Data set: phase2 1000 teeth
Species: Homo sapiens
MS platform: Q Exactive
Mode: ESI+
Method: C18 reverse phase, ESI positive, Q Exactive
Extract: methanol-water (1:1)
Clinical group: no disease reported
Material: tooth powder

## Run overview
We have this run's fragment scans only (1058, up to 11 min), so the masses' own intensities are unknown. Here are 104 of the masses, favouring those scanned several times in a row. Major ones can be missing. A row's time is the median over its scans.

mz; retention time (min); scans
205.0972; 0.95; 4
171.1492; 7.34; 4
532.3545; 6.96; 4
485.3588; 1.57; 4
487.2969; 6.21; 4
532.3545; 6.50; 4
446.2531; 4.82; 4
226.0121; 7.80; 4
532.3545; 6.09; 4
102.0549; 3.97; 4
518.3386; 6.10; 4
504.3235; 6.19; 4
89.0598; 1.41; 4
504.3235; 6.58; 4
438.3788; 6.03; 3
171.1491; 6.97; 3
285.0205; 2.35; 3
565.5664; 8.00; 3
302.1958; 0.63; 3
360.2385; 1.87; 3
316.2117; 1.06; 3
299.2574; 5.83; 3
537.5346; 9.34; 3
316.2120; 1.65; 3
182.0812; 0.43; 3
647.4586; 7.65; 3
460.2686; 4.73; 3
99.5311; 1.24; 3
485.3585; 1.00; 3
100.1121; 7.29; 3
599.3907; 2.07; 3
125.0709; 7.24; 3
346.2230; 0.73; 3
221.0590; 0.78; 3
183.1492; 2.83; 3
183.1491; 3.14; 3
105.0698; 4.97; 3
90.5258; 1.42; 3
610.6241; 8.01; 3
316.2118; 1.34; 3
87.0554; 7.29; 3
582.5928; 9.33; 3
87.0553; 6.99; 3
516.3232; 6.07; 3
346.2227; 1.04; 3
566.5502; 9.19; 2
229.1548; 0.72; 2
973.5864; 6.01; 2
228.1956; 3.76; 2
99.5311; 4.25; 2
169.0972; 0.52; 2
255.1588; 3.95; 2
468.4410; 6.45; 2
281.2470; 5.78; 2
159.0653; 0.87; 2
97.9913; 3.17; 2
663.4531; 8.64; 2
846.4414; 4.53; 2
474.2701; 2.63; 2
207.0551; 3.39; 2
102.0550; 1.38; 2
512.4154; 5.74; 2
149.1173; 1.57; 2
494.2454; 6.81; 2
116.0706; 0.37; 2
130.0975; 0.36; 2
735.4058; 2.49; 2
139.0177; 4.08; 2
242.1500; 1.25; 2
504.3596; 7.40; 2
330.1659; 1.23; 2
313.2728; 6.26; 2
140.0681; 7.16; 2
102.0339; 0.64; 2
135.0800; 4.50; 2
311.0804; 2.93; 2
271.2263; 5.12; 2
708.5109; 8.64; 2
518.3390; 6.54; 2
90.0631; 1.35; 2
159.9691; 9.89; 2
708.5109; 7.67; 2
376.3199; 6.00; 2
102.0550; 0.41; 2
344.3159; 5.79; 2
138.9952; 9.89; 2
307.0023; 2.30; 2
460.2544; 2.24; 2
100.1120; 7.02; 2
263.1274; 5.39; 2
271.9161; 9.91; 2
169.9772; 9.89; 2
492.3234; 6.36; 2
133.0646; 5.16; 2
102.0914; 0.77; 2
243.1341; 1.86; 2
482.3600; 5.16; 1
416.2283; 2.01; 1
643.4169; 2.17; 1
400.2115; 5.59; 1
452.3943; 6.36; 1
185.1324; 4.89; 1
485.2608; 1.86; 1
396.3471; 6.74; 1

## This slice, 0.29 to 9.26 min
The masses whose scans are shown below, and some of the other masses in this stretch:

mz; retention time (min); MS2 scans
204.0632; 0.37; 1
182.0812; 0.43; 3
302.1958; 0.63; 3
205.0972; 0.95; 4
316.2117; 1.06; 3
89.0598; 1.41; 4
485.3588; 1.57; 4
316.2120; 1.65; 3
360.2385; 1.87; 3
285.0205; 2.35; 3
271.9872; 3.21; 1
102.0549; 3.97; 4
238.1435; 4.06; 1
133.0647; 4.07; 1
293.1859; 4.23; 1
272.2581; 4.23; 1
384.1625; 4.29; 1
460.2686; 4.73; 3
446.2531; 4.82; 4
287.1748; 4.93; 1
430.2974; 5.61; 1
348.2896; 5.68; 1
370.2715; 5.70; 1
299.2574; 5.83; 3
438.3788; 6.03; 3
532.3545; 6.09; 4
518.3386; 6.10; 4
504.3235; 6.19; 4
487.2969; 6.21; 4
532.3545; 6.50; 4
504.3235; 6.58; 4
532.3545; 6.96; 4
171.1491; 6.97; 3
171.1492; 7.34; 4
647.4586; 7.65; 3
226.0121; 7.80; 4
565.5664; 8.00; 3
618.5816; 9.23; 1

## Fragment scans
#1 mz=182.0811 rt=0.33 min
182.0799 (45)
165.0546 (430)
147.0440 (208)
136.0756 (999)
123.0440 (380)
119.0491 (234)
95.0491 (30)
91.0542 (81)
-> Neutral formula C9H11NO3 ([M+H]+); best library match Tyrosine, SMILES NC(Cc1ccc(O)cc1)C(=O)O. Class: Carboxylic acids and derivatives.
Annotated peaks: m/z 91.0542 C7H7+ loss of C2H5NO3 | m/z 95.0491 C6H7O+ loss of C3H5NO2 | m/z 119.0491 C8H7O+ loss of CH5NO2 | m/z 123.0440 C7H7O2+ loss of C2H5NO | m/z 136.0756 C8H10NO+ loss of CH2O2 | m/z 147.0440 C9H7O2+ loss of H2O + NH3 | m/z 165.0546 C9H9O3+ loss of NH3 | m/z 182.0799 C9H12NO3+ precursor

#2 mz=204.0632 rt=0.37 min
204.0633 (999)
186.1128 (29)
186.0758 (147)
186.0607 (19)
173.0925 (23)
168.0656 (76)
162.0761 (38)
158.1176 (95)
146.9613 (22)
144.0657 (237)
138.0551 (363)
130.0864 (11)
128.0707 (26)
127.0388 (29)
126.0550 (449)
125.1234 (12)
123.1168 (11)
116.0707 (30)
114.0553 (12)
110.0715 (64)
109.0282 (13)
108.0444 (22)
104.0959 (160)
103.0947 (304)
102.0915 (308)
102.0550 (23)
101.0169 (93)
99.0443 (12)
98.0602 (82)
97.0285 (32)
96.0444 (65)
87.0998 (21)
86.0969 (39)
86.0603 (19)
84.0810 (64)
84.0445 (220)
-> Elutes with scan 1, and together they fit one molecule, C9H11NO3, as [M+H]+ there and [M+Na]+ here. So this ion is probably C9H11NNaO3+.
Annotated peaks: m/z 84.0445 C4H6NO+ | m/z 84.0810 C5H10N+ | m/z 86.0603 C4H8NO+ | m/z 96.0444 C5H6NO+ | m/z 97.0285 C5H5O2+ | m/z 98.0602 C5H8NO+ | m/z 102.0550 C4H8NO2+ | m/z 108.0444 C6H6NO+ loss of C3H5NaO2 | m/z 116.0707 C5H10NO2+ loss of C4HNaO | m/z 126.0550 C6H8NO2+ loss of C3H3NaO | m/z 127.0388 C6H7O3+ loss of C3H4NNa | m/z 128.0707 C6H10NO2+ loss of C3HNaO | m/z 138.0551 C7H8NO2+ loss of C2H3NaO | m/z 144.0657 C6H10NO3+ loss of C3HNa | m/z 168.0656 C8H10NO3+ loss of CHNa | m/z 204.0633 C9H11NNaO3+ precursor

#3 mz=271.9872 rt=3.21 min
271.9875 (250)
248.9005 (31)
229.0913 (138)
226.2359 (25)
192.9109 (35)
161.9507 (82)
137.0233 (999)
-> Ion formula C11H8Cl2NO3+; adduct and structure open. (p = 0.99). Likely class: Organooxygen compounds.
Annotated peaks: m/z 137.0233 C7H5O3+ | m/z 161.9507 C5H2Cl2NO+ | m/z 271.9875 C11H8Cl2NO3+ precursor

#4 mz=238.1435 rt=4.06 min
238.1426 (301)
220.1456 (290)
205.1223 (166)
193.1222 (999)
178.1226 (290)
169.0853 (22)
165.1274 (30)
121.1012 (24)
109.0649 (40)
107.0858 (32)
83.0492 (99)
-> Ion formula C13H20NO3+; adduct and structure open. (p = 0.96).
Annotated peaks: m/z 83.0492 C5H7O+ | m/z 178.1226 C11H16NO+ loss of C2H4O2 | m/z 193.1222 C12H17O2+ loss of CH3NO | m/z 238.1426 C13H20NO3+ precursor

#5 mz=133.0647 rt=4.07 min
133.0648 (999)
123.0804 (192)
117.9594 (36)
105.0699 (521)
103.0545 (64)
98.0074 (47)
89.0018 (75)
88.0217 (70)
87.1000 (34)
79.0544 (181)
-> Ion formula C9H9O+; adduct and structure open. (p = 1.00). Likely class: Benzene and substituted derivatives.
Annotated peaks: m/z 79.0544 C6H7+ loss of C3H2O | m/z 103.0545 C8H7+ loss of CH2O | m/z 105.0699 C8H9+ loss of CO | m/z 133.0648 C9H9O+ precursor

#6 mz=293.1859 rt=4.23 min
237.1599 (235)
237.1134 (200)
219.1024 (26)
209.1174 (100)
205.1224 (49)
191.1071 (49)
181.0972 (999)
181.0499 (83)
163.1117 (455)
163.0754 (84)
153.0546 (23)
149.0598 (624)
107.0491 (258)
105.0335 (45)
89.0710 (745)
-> Likely formula C16H24N2O3 ([M+H]+, ion C16H25N2O3+). (p = 0.92).
Annotated peaks: m/z 89.0710 C3H9N2O+ | m/z 105.0335 C7H5O+ | m/z 107.0491 C7H7O+ | m/z 149.0598 C9H9O2+ | m/z 163.0754 C10H11O2+ | m/z 163.1117 C11H15O+ | m/z 181.0972 C9H13N2O2+ | m/z 191.1071 C12H15O2+ | m/z 205.1224 C13H17O2+ loss of C3H8N2O | m/z 209.1174 C12H17O3+ loss of C4H8N2 | m/z 237.1599 C13H21N2O2+ loss of C3H4O
Possible structures for C16H24N2O3 [M+H]+ (probability): 0.19 CCC(=O)NNC(=O)CCc1ccc(O)c(C(C)(C)C)c1 (in silico) | 0.81 something else

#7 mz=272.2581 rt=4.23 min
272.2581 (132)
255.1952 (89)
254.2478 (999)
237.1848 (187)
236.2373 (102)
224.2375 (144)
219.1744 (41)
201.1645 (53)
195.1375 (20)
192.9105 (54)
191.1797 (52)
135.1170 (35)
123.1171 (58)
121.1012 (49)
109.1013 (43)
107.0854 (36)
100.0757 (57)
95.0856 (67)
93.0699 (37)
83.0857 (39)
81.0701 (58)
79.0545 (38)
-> Likely formula C16H33NO2 ([M+H]+, ion C16H34NO2+). (p = 0.98).
Annotated peaks: m/z 81.0701 C6H9+ | m/z 95.0856 C7H11+ | m/z 100.0757 C5H10NO+ | m/z 109.1013 C8H13+ | m/z 121.1012 C9H13+ | m/z 123.1171 C9H15+ | m/z 191.1797 C14H23+ | m/z 224.2375 C15H30N+ loss of CH4O2 | m/z 236.2373 C16H30N+ loss of 2 H2O | m/z 254.2478 C16H32NO+ loss of H2O | m/z 272.2581 C16H34NO2+ precursor

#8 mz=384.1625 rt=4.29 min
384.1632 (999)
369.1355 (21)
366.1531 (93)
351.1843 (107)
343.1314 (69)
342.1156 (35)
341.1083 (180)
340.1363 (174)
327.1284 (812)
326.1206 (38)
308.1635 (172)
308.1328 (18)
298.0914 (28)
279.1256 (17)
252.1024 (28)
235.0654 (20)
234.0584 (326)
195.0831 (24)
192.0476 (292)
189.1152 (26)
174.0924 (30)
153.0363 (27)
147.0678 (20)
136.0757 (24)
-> Precursor ion composition C22H26NO3S+; no structure assigned.
Annotated peaks: m/z 192.0476 C10H10NOS+ | m/z 234.0584 C12H12NO2S+ | m/z 308.1635 C20H22NO2+ loss of C2H4OS | m/z 326.1206 C19H20NO2S+ loss of C3H6O | m/z 327.1284 C19H21NO2S+• | m/z 340.1363 C20H22NO2S+ loss of C2H4O | m/z 341.1083 C19H19NO3S+• | m/z 342.1156 C19H20NO3S+ loss of C3H6 | m/z 351.1843 C22H25NO3+• | m/z 366.1531 C22H24NO2S+ loss of H2O | m/z 384.1632 C22H26NO3S+ precursor

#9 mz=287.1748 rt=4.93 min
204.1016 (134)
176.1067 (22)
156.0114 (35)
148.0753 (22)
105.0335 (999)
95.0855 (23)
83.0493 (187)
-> Best ion formula, uncertain: C17H23N2O2+. (p = 0.60).
Annotated peaks: m/z 83.0493 C5H7O+ | m/z 105.0335 C7H5O+ | m/z 204.1016 C12H14NO2+ loss of C5H9N

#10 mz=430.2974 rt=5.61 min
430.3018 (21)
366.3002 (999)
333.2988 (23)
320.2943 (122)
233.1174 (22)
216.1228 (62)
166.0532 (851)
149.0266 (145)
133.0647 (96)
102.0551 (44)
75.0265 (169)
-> Likely formula C23H43NO4S ([M+H]+, ion C23H44NO4S+). (p = 0.95). Likely class: Carboxylic acids and derivatives.
Annotated peaks: m/z 75.0265 C3H7S+ | m/z 102.0551 C4H8NO2+ | m/z 133.0647 C9H9O+ | m/z 149.0266 C5H9O3S+ | m/z 166.0532 C5H12NO3S+ | m/z 216.1228 C10H18NO4+ | m/z 320.2943 C21H38NO+ | m/z 366.3002 C22H40NO3+ loss of CH4OS | m/z 430.3018 C23H44NO4S+ precursor

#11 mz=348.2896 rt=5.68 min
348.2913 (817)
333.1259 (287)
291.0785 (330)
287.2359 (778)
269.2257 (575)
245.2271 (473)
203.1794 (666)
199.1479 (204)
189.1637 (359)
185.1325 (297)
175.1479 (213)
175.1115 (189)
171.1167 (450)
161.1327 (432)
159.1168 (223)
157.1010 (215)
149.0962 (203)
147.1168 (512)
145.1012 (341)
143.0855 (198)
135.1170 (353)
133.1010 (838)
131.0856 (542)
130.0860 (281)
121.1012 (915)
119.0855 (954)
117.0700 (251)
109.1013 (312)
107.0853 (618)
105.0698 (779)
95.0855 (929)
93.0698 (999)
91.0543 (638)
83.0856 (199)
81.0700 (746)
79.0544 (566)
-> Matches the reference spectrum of NAE 20:4: C22H37NO2, ion [M+H]+. (N-acylethanolamine).
Annotated peaks: m/z 79.0544 C6H7+ | m/z 81.0700 C6H9+ | m/z 91.0543 C7H7+ | m/z 93.0698 C7H9+ | m/z 95.0855 C7H11+ | m/z 105.0698 C8H9+ | m/z 107.0853 C8H11+ | m/z 109.1013 C8H13+ | m/z 117.0700 C9H9+ | m/z 119.0855 C9H11+ | m/z 121.1012 C9H13+ | m/z 130.0860 C6H12NO2+ | m/z 131.0856 C10H11+ | m/z 133.1010 C10H13+ | m/z 135.1170 C10H15+ | m/z 143.0855 C11H11+ | m/z 145.1012 C11H13+ | m/z 147.1168 C11H15+ | m/z 157.1010 C12H13+ | m/z 159.1168 C12H15+ | m/z 161.1327 C12H17+ | m/z 171.1167 C13H15+ | m/z 175.1479 C13H19+ | m/z 185.1325 C14H17+ | m/z 189.1637 C14H21+ | m/z 203.1794 C15H23+ | m/z 245.2271 C18H29+ | m/z 269.2257 C20H29+ | m/z 287.2359 C20H31O+ loss of C2H7NO | m/z 348.2913 C22H38NO2+ precursor

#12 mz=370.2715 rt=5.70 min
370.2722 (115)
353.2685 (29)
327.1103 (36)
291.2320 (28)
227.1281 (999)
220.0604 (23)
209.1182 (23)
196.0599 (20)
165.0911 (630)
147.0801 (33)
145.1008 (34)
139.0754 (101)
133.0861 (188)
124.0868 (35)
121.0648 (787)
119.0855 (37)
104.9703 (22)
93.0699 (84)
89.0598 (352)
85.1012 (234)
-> Comes out with scan 11, and the two masses fit one molecule, C22H37NO2, as [M+H]+ there and [M+Na]+ here. So this ion is probably C22H37NNaO2+.
Annotated peaks: m/z 85.1012 C6H13+ | m/z 93.0699 C7H9+ | m/z 121.0648 C8H9O+ | m/z 139.0754 C8H11O2+ | m/z 165.0911 C10H13O2+ | m/z 227.1281 C13H18NNaO+• | m/z 370.2722 C22H37NNaO2+ precursor

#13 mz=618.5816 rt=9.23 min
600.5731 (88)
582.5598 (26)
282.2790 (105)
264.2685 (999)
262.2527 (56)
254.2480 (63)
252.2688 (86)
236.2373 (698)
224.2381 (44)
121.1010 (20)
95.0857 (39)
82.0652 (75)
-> Cer 40:3;O2, C40H75NO3, [M+H]+; ceramide by its class-specific fragments.
Annotated peaks: m/z 82.0652 C5H8N+ | m/z 224.2381 C15H30N+ | m/z 236.2373 C16H30N+ | m/z 252.2688 C17H34N+ | m/z 254.2480 C16H32NO+ | m/z 262.2527 C18H32N+ | m/z 264.2685 C18H34N+ | m/z 282.2790 C18H36NO+ | m/z 600.5731 C40H74NO2+ loss of H2O

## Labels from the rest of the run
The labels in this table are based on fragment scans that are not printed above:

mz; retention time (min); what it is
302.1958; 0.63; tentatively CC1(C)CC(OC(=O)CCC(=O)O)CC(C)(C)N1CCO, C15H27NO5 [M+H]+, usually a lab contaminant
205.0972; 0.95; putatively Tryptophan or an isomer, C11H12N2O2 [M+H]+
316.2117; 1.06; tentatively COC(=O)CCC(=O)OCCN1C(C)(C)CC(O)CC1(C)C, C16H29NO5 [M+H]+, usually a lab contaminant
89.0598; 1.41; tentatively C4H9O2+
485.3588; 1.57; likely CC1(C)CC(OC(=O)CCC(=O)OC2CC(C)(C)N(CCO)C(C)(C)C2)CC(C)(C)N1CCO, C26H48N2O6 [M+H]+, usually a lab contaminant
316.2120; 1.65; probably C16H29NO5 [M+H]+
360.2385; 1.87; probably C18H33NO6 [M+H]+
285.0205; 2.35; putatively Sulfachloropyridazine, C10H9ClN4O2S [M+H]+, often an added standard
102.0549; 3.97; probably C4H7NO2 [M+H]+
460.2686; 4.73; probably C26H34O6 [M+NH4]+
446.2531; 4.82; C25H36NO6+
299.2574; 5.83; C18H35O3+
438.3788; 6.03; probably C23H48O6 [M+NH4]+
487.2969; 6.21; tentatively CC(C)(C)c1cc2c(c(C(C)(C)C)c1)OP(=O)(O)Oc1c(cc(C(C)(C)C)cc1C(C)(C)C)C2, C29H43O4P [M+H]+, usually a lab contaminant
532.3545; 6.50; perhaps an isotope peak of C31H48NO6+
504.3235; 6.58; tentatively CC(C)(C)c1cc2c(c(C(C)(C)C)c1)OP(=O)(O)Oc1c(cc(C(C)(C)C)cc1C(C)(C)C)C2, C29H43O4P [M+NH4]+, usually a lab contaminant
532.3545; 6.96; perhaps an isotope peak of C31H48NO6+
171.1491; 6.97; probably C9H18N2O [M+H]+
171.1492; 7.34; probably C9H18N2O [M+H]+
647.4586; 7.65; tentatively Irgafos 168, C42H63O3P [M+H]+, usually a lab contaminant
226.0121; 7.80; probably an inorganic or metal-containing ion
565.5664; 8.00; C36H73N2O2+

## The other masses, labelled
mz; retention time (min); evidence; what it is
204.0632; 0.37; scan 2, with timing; probably [M+Na]+ of the molecule that gives 182.0812 (putatively Tyrosine)
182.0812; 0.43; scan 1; putatively Tyrosine, C9H11NO3 [M+H]+
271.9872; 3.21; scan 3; C11H8Cl2NO3+
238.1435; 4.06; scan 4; C13H20NO3+
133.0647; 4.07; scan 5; C9H9O+
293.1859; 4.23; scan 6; probably C16H24N2O3 [M+H]+
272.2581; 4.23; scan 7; probably C16H33NO2 [M+H]+
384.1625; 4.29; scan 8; C22H26NO3S+
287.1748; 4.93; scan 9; tentatively C17H23N2O2+
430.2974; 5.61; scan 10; probably C23H43NO4S [M+H]+
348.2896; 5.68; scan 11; putatively NAE 20:4, C22H37NO2 [M+H]+
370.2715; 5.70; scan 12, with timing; probably [M+Na]+ of the molecule that gives 348.2896 (putatively NAE 20:4)
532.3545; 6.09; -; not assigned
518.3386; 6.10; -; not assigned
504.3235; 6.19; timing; probably [M+NH4]+ of the molecule that gives 487.2969 (C29H43O4P), usually a lab contaminant
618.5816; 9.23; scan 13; Cer 40:3;O2, C40H75NO3 [M+H]+

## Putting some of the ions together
- At 0.43 min, 2 masses probably come from one molecule, putatively Tyrosine (C9H11NO3): 182.0812 [M+H]+ and 204.0632 [M+Na]+.
- At 5.68 min, 2 masses probably come from one molecule, putatively NAE 20:4 (C22H37NO2): 348.2896 [M+H]+ and 370.2715 [M+Na]+.
- At 6.21 min, 2 masses probably come from one molecule, tentatively CC(C)(C)c1cc2c(c(C(C)(C)C)c1)OP(=O)(O)Oc1c(cc(C(C)(C)C)cc1C(C)(C)C)C2 (C29H43O4P), usually a lab contaminant: 487.2969 [M+H]+ and 504.3235 [M+NH4]+.